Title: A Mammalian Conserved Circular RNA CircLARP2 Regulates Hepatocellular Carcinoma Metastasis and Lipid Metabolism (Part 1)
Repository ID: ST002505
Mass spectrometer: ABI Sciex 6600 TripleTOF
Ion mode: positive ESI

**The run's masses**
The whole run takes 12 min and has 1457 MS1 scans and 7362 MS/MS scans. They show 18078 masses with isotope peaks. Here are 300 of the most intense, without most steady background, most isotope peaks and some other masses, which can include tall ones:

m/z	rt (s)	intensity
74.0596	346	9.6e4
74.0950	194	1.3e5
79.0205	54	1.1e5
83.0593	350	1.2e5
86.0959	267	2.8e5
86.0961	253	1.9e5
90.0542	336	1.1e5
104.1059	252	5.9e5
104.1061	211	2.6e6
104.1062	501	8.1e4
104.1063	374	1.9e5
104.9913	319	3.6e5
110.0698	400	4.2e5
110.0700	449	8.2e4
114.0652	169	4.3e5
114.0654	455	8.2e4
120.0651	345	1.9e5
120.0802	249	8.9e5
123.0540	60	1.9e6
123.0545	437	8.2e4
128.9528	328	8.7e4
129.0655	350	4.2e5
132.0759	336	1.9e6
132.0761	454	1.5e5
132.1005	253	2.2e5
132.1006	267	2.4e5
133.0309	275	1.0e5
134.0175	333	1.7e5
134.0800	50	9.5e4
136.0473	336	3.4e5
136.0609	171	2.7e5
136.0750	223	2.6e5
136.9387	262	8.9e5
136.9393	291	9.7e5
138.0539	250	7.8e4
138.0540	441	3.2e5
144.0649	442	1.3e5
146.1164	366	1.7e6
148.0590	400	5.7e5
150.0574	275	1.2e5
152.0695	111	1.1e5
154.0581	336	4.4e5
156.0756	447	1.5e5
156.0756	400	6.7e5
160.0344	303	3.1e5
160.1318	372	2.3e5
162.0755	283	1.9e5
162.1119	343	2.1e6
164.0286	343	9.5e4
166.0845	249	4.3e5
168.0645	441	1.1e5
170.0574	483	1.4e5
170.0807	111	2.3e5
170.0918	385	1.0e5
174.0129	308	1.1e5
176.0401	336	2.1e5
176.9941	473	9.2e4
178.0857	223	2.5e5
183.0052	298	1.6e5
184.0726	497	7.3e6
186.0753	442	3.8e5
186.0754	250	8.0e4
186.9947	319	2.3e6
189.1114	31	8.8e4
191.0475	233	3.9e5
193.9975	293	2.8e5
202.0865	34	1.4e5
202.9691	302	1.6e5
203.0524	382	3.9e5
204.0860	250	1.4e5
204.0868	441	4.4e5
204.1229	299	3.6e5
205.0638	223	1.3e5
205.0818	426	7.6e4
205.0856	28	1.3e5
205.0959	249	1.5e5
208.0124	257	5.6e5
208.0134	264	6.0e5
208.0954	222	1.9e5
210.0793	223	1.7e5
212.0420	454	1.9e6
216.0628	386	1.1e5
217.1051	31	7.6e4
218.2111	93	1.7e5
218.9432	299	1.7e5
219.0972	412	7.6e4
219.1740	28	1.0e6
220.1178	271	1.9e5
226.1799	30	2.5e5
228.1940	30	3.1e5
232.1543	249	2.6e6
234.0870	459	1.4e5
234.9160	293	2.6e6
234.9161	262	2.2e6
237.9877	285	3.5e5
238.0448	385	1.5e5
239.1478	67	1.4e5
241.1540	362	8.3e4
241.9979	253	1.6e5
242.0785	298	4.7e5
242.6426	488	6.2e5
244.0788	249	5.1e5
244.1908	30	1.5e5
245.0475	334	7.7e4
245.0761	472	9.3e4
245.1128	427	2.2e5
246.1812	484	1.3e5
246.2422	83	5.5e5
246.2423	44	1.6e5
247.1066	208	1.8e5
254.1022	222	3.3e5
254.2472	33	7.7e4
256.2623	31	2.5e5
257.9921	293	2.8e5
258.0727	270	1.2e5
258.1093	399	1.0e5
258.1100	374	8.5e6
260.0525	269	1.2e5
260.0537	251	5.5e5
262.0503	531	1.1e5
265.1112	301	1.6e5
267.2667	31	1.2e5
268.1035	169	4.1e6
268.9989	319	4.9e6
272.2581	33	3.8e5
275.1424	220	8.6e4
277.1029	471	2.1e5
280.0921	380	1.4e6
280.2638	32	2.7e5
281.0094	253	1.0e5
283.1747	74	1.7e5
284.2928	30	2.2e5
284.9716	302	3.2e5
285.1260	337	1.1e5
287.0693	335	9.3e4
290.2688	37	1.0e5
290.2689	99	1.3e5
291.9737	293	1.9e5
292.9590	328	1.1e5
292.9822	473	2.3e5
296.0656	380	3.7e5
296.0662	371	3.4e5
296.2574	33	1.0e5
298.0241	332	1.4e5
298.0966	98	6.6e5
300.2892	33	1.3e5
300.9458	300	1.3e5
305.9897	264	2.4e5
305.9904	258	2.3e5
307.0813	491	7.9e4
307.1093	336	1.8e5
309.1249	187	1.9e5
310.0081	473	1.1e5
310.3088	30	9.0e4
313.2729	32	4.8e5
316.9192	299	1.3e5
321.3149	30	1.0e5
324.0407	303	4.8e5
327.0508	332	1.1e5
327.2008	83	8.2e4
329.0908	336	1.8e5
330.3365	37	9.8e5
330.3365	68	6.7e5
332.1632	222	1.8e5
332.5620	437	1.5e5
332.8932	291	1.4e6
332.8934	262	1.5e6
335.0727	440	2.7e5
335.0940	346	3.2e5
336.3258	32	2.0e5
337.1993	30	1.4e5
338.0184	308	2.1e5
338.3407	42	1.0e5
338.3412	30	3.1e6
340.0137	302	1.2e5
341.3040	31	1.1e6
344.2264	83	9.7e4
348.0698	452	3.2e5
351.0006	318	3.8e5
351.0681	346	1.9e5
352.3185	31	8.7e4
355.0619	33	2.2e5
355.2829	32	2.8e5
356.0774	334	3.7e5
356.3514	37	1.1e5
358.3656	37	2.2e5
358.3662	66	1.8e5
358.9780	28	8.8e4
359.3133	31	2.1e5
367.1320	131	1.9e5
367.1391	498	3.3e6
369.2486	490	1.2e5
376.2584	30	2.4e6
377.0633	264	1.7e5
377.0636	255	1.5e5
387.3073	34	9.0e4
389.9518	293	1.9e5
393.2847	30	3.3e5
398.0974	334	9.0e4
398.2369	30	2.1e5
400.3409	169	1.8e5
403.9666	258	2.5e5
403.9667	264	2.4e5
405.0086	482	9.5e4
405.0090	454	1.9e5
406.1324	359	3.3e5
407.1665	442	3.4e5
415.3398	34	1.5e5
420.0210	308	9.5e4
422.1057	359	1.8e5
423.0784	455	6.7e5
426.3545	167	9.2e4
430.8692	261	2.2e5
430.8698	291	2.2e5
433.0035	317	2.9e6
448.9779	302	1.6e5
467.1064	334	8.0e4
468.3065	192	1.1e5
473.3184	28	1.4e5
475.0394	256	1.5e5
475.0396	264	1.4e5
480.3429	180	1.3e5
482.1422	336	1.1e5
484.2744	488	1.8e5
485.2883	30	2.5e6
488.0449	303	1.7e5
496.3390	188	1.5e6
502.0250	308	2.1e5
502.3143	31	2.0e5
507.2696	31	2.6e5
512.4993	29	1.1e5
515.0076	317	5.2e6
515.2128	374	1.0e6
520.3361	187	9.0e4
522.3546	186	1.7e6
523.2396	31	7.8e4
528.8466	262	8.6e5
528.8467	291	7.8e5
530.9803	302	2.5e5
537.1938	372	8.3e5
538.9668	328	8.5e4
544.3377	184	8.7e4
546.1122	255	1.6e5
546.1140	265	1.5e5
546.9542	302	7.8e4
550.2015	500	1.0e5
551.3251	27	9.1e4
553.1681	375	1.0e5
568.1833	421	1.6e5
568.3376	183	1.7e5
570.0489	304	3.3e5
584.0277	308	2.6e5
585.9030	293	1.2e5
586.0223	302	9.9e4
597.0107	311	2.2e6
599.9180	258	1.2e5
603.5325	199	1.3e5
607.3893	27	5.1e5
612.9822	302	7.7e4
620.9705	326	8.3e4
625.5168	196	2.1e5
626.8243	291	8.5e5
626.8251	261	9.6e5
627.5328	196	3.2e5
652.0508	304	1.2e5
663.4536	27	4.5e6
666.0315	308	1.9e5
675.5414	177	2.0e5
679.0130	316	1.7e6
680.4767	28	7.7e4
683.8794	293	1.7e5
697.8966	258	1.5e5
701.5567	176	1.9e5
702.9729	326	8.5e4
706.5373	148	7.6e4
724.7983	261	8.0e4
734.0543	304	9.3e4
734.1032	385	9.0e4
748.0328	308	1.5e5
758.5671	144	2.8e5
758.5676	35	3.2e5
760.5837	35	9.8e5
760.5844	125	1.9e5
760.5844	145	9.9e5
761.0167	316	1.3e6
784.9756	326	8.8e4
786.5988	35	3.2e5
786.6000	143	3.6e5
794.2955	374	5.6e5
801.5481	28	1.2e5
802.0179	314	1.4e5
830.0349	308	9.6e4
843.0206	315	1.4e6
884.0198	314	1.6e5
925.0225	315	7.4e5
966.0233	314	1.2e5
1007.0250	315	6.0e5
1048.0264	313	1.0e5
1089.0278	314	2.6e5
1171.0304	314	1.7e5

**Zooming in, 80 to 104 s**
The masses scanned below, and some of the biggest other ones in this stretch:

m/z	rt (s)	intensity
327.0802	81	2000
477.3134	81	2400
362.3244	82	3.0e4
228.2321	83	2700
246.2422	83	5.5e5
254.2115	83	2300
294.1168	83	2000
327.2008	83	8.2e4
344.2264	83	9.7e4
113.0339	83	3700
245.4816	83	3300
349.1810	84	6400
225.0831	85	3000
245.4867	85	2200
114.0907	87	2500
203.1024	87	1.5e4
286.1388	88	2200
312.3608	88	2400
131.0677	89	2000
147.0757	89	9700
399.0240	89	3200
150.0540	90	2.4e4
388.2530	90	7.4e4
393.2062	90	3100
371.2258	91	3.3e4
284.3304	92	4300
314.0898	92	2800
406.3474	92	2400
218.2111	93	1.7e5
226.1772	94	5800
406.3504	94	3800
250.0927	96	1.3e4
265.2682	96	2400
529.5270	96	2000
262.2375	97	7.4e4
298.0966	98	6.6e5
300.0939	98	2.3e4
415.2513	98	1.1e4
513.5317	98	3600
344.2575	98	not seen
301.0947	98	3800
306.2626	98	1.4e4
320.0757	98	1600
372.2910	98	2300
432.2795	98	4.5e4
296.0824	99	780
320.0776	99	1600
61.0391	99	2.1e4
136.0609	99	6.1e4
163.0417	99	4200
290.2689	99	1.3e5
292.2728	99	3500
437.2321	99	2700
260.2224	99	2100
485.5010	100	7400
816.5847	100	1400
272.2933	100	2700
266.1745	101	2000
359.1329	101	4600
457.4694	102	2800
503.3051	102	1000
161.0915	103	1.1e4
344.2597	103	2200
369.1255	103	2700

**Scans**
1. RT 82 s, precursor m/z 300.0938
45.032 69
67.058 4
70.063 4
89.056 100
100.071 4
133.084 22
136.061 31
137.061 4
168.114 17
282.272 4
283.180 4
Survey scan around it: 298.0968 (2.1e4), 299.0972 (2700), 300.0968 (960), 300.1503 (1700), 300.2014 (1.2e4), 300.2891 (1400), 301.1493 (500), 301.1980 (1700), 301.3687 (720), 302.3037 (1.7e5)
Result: Tentative composition C11H16N5O3S+. The selected precursor is its M+2 isotope peak. The spectrum may be mixed.

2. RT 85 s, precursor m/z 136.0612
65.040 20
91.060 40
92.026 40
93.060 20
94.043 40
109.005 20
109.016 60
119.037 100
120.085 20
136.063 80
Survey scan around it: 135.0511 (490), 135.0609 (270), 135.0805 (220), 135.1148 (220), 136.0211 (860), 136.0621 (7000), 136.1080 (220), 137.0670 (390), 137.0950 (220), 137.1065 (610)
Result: The ion is C5H6N5+.

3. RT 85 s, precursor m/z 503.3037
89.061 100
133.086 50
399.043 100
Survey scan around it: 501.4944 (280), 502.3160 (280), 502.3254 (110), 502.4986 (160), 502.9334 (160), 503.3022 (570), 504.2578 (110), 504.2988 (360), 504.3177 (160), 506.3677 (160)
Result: Tentative composition C22H47O12+. Some main peaks are unassigned, so the spectrum may be mixed.

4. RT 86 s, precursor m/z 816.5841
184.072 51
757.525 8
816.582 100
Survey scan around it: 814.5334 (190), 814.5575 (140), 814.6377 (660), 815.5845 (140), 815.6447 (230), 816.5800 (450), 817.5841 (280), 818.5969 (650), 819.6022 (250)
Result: Tentative composition C48H83NO7P+. A better scan would help confirm this.
Annotated peaks:
184.072 C5H15NO4P+
816.582 precursor

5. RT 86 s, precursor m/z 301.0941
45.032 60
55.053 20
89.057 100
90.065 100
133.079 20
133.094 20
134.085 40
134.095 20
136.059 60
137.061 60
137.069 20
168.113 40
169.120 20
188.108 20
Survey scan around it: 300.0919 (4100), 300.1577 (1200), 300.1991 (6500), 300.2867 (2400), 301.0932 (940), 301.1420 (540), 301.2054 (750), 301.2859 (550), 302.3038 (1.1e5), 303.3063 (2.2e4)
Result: Fragments with one fitting formula: 55.053 C4H7+, 45.032 C2H5O+. No formula scored well. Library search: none. The spectrum may be mixed.

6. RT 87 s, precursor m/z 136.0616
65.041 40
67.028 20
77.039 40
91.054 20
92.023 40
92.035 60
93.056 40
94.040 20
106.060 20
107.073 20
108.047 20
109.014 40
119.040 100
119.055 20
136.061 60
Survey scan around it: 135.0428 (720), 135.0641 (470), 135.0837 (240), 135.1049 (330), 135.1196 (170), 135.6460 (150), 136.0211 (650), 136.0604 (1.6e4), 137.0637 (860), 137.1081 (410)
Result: Tentative composition C5H6N5+. Some main peaks are unassigned, so the spectrum may be mixed.

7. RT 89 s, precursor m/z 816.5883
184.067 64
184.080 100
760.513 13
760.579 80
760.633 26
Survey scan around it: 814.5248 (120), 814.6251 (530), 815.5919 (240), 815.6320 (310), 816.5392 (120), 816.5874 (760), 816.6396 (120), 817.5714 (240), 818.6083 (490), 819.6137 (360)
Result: Tentative composition C48H83NO7P+. A better scan would help confirm this.

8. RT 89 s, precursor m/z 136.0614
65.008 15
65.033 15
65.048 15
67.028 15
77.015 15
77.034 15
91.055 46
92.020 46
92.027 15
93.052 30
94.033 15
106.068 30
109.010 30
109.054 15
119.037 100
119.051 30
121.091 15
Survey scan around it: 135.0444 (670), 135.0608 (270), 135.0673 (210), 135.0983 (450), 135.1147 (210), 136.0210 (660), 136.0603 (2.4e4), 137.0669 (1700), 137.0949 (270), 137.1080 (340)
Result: Fragments with one fitting formula: 67.028 C3H3N2+. No formula scored well. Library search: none.

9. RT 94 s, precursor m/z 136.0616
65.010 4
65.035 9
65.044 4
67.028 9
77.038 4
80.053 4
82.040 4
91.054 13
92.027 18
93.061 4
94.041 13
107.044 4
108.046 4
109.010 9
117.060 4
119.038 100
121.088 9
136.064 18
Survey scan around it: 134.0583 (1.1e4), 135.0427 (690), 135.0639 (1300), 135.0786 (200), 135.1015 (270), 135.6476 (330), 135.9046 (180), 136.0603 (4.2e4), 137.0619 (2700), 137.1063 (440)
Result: The ion is C5H6N5+. A better scan would help confirm this.

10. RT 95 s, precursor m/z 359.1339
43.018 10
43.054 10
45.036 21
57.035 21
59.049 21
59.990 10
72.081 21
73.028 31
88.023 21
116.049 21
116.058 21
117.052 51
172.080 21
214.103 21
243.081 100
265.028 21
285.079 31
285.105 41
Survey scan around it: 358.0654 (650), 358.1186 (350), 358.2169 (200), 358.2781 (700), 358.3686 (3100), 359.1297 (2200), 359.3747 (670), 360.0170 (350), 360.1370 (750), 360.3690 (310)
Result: Tentatively Riboflavin, Cc1cc2nc3c(=O)[nH]c(=O)nc-3n(CC(O)C(O)C(O)CO)c2cc1C (C17H20N4O6, [M+H-H2O]+).
Annotated peaks:
43.018 C2H3O+
43.054 C3H7+
57.035 C3H5O+
59.049 C3H7O+
72.081 C4H10N+
73.028 C3H5O2+
116.049 C8H6N+
Chance of each structure for C17H20N4O6 [M+H-H2O]+:
Riboflavin, Cc1cc2nc3c(=O)[nH]c(=O)nc-3n(CC(O)C(O)C(O)CO)c2cc1C, p=0.56
other, p=0.44

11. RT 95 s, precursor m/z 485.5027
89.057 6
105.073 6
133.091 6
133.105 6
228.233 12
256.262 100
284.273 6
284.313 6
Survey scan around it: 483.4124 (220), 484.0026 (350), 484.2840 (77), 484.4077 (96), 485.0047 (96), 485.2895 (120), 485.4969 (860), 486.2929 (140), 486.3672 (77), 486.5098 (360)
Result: Candidate ion formulas, none certain: C30H65N2O2+ 0.37. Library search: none.

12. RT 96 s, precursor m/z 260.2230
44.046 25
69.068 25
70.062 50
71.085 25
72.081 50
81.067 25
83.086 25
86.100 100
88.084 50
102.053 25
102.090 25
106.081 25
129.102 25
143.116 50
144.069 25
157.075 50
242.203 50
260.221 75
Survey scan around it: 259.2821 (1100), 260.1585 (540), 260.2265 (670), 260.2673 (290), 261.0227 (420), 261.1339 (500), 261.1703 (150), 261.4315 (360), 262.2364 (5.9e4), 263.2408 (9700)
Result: Tentative composition C14H30NO3+. A better scan would help confirm this. Some main peaks are unassigned, so the spectrum may be mixed.

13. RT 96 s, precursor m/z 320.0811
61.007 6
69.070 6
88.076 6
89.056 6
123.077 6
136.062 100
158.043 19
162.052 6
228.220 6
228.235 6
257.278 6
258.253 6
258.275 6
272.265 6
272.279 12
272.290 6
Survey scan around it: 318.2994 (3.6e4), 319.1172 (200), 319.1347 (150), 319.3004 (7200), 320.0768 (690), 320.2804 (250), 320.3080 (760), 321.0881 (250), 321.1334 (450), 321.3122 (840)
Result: [M+Na]+ of C11H15N5O3S, probably 5'-methylthioadenosine, CSCC1OC(n2cnc3c(N)ncnc32)C(O)C1O. Class: 5'-deoxyribonucleosides. Another ion of the same compound would help confirm this.
Annotated peaks:
69.070 C5H9+
88.076 C4H10NO+
136.062 C5H6N5+ protonated adenine
158.043 C5H5N5Na+
162.052 C7H9NNaO2+

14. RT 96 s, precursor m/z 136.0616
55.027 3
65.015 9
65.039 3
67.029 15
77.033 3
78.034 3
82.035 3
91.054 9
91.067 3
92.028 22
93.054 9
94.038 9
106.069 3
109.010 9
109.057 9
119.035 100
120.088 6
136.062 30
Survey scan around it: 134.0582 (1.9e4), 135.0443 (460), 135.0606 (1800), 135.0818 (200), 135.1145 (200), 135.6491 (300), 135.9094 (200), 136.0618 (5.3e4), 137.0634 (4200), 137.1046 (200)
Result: The ion is C5H6N5+. Class: Imidazopyrimidines. A better scan would help confirm this.
Annotated peaks:
67.029 C3H3N2+
94.038 C4H4N3+
119.035 C5H3N4+
136.062 precursor

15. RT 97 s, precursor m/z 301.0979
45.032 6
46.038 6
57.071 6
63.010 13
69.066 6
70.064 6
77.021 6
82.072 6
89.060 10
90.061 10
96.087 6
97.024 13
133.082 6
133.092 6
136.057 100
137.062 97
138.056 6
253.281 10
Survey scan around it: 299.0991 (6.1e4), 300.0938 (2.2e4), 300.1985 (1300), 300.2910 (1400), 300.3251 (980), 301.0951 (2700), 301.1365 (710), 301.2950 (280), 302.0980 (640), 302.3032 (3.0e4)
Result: Fragments with one fitting formula: 89.060 C4H9O2+, 70.064 C4H8N+, 57.071 C4H9+, 45.032 C2H5O+. No formula scored well. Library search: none. The spectrum may be mixed.

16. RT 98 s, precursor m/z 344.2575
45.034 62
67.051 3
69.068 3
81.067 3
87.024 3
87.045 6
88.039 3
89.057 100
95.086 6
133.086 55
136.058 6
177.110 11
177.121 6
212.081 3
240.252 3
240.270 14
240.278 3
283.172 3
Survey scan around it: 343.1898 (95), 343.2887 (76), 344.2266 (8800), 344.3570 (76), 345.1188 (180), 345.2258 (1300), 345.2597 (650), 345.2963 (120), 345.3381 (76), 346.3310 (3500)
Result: Fragments with one fitting formula: 95.086 C7H11+, 87.045 C4H7O2+, 45.034 C2H5O+. No formula scored well. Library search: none.

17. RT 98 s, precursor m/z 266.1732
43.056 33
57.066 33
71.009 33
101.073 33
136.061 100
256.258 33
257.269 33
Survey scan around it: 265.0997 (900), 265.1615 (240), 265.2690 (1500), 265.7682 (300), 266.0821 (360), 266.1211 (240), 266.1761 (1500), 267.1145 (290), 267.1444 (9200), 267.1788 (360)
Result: Tentative composition C13H25NNaO3+. Another ion of the same compound would help confirm this. Some main peaks are unassigned, so the spectrum may be mixed. The spectrum may be mixed.

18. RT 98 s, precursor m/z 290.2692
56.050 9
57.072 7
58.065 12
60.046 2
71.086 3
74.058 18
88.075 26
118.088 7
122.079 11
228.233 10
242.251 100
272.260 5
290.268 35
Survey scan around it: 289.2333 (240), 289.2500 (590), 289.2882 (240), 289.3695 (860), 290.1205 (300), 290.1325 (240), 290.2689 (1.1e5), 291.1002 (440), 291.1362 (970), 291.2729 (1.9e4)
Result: The ion is C16H36NO3+. A better scan would help confirm this. Some main peaks are unassigned, so the spectrum may be mixed.

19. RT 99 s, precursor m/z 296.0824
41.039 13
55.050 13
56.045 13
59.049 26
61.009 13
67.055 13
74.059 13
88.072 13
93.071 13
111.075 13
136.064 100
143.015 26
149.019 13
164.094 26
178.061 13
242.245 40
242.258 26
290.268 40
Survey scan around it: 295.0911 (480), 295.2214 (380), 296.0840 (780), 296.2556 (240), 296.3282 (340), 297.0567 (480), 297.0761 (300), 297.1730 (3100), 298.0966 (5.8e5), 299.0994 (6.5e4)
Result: Tentative composition C11H14N5O3S+. Another ion of the same compound would help confirm this. The spectrum may be mixed.

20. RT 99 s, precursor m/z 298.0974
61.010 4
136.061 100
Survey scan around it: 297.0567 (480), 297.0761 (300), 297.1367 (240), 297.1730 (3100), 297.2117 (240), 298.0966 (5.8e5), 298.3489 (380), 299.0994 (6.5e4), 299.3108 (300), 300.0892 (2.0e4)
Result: 5'-methylthioadenosine, CSCC1OC(n2cnc3c(N)ncnc32)C(O)C1O; C11H15N5O3S, [M+H]+. No standard was run. Class: 5'-deoxyribonucleosides.
Annotated peaks:
136.061 C5H6N5+ protonated adenine
Chance of each structure for C11H15N5O3S [M+H]+:
5'-methylthioadenosine, CSCC1OC(n2cnc3c(N)ncnc32)C(O)C1O, p=0.96
other, p=0.04

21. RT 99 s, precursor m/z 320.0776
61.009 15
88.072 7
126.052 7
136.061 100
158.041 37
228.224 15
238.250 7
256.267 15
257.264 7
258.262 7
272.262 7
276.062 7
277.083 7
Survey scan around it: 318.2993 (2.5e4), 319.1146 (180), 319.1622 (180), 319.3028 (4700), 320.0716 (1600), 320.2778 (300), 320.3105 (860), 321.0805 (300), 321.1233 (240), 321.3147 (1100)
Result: Tentatively 5'-methylthioadenosine, CSCC1OC(n2cnc3c(N)ncnc32)C(O)C1O or a related isomer (C11H15N5O3S, [M+Na]+).
Annotated peaks:
61.009 C2H5S+
126.052 C4H9NNaO2+
Chance of each structure for C11H15N5O3S [M+Na]+:
5'-methylthioadenosine, CSCC1OC(n2cnc3c(N)ncnc32)C(O)C1O, p=0.33
other, p=0.67

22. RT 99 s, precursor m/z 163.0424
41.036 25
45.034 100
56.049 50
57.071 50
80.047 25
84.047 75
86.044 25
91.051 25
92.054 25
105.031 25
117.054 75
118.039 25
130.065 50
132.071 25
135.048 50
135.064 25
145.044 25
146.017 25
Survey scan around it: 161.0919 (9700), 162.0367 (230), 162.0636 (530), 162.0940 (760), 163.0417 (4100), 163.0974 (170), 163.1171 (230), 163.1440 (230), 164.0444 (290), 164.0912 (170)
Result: Neutral losses: CO to 135.048. Fragments with one fitting formula: 117.054 C5H9O3+, 57.071 C4H9+, 45.034 C2H5O+. No formula scored well. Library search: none.

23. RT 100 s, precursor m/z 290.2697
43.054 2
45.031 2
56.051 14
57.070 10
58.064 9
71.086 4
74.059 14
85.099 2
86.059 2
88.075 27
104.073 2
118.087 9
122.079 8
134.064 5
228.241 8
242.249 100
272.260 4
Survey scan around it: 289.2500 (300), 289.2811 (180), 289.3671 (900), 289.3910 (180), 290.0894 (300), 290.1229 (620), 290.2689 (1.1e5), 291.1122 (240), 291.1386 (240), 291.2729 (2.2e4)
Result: C16H36NO3+; most likely C16H35NO3 as [M+H]+. No structure assigned. Class: Organonitrogen compounds. A better scan would help confirm this.
Annotated peaks:
56.051 C3H6N+
57.070 C4H9+
58.064 C3H8N+
74.059 C3H8NO+
88.075 C4H10NO+
118.087 C5H12NO2+
242.249 C15H32NO+
272.260 C16H34NO2+
Chance of each structure for C16H35NO3 [M+H]+:
N,N-bis(2-hydroxyethyl)dodecan-1-amine oxide, CCCCCCCCCCCC[N+]([O-])(CCO)CCO, p=0.44
other, p=0.56

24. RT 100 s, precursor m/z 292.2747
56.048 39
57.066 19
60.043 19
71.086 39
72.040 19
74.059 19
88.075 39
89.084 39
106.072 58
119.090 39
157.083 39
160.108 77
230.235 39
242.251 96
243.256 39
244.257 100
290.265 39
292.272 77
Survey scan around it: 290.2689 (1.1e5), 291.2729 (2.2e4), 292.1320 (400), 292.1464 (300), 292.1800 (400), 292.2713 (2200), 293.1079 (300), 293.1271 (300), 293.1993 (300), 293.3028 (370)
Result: Fragments with one fitting formula: 88.075 C4H10NO+, 74.059 C3H8NO+, 71.086 C5H11+. No formula scored well. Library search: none.

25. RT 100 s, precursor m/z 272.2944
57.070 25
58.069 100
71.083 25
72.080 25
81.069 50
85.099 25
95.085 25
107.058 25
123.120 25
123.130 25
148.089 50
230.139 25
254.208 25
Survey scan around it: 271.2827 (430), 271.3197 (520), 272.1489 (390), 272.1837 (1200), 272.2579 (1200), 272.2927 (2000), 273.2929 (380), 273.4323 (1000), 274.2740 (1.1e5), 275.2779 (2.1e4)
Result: Tentative composition C17H38NO+. A better scan would help confirm this. The spectrum may be mixed.

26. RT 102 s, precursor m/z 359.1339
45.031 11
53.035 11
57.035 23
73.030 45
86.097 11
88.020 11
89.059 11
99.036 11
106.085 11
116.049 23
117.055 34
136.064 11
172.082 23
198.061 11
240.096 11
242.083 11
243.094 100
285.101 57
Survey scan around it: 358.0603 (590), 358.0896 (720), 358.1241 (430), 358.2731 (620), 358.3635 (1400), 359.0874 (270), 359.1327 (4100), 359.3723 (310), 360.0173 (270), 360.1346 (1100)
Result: Fragments with one fitting formula: 106.085 C4H12NO2+, 89.059 C4H9O2+, 86.097 C5H12N+, 57.035 C3H5O+. No formula scored well. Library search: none.

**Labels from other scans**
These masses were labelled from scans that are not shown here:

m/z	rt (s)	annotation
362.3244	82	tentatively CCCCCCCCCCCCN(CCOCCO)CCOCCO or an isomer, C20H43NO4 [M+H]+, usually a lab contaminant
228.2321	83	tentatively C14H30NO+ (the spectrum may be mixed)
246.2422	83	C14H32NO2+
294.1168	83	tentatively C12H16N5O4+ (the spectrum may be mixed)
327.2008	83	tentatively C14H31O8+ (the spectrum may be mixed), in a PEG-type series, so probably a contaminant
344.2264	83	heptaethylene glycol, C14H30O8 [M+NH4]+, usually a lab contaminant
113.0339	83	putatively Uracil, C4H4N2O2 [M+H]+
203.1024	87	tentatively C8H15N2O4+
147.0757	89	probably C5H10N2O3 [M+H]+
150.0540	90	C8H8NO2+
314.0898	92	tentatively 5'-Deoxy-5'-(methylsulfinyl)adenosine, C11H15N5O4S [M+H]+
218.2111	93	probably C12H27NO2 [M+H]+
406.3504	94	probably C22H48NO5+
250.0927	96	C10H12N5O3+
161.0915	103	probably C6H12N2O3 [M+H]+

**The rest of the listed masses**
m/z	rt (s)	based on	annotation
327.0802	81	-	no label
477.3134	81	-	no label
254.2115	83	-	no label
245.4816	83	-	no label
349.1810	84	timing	probably [M+Na]+ of the molecule that gives 344.2264 (heptaethylene glycol), usually a lab contaminant
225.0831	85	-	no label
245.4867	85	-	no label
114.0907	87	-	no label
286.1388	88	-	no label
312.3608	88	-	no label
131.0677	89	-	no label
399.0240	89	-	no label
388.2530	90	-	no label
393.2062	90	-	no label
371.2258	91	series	probably a PEG-type polymer or detergent, in a series 44.026 Da apart in neutral mass
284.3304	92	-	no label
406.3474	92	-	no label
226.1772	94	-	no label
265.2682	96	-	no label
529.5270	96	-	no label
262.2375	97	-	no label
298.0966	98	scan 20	5'-methylthioadenosine, C11H15N5O3S [M+H]+
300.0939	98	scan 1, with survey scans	probably an isotope peak of 298.0966
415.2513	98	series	probably a PEG-type polymer or detergent, in a series 44.026 Da apart in neutral mass
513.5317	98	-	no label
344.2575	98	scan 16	no label
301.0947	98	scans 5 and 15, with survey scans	probably an isotope peak of 298.0966
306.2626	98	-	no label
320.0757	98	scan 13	likely 5'-methylthioadenosine, C11H15N5O3S [M+Na]+
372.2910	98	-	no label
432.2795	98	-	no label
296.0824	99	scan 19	tentatively C11H14N5O3S+ (the spectrum may be mixed)
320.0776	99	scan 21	tentatively 5'-methylthioadenosine or an isomer, C11H15N5O3S [M+Na]+
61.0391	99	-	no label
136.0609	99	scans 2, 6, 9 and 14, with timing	C5H6N5+, probably an in-source fragment of the molecule that gives 298.0966 (5'-methylthioadenosine)
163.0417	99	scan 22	no label
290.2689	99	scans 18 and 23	probably C16H35NO3 [M+H]+
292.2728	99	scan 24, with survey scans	probably an isotope peak of 290.2689
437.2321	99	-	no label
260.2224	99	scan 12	tentatively C14H30NO3+ (the spectrum may be mixed)
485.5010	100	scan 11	no label
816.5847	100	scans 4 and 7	tentatively C48H83NO7P+
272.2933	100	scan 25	tentatively C17H38NO+ (the spectrum may be mixed)
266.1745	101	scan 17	tentatively C13H25NNaO3+ (the spectrum may be mixed)
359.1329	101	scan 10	tentatively Riboflavin, C17H20N4O6 [M+H-H2O]+
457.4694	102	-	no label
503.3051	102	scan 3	tentatively C22H47O12+ (the spectrum may be mixed)
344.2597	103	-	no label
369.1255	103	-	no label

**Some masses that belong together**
- At 83 s, 2 masses probably come from one molecule, heptaethylene glycol (C14H30O8), usually a lab contaminant: 344.2264 [M+NH4]+ and 349.1810 [M+Na]+.
- At 98 s, 2 masses probably come from one molecule, 5'-methylthioadenosine (C11H15N5O3S): 298.0966 [M+H]+ and 136.0609 fragment.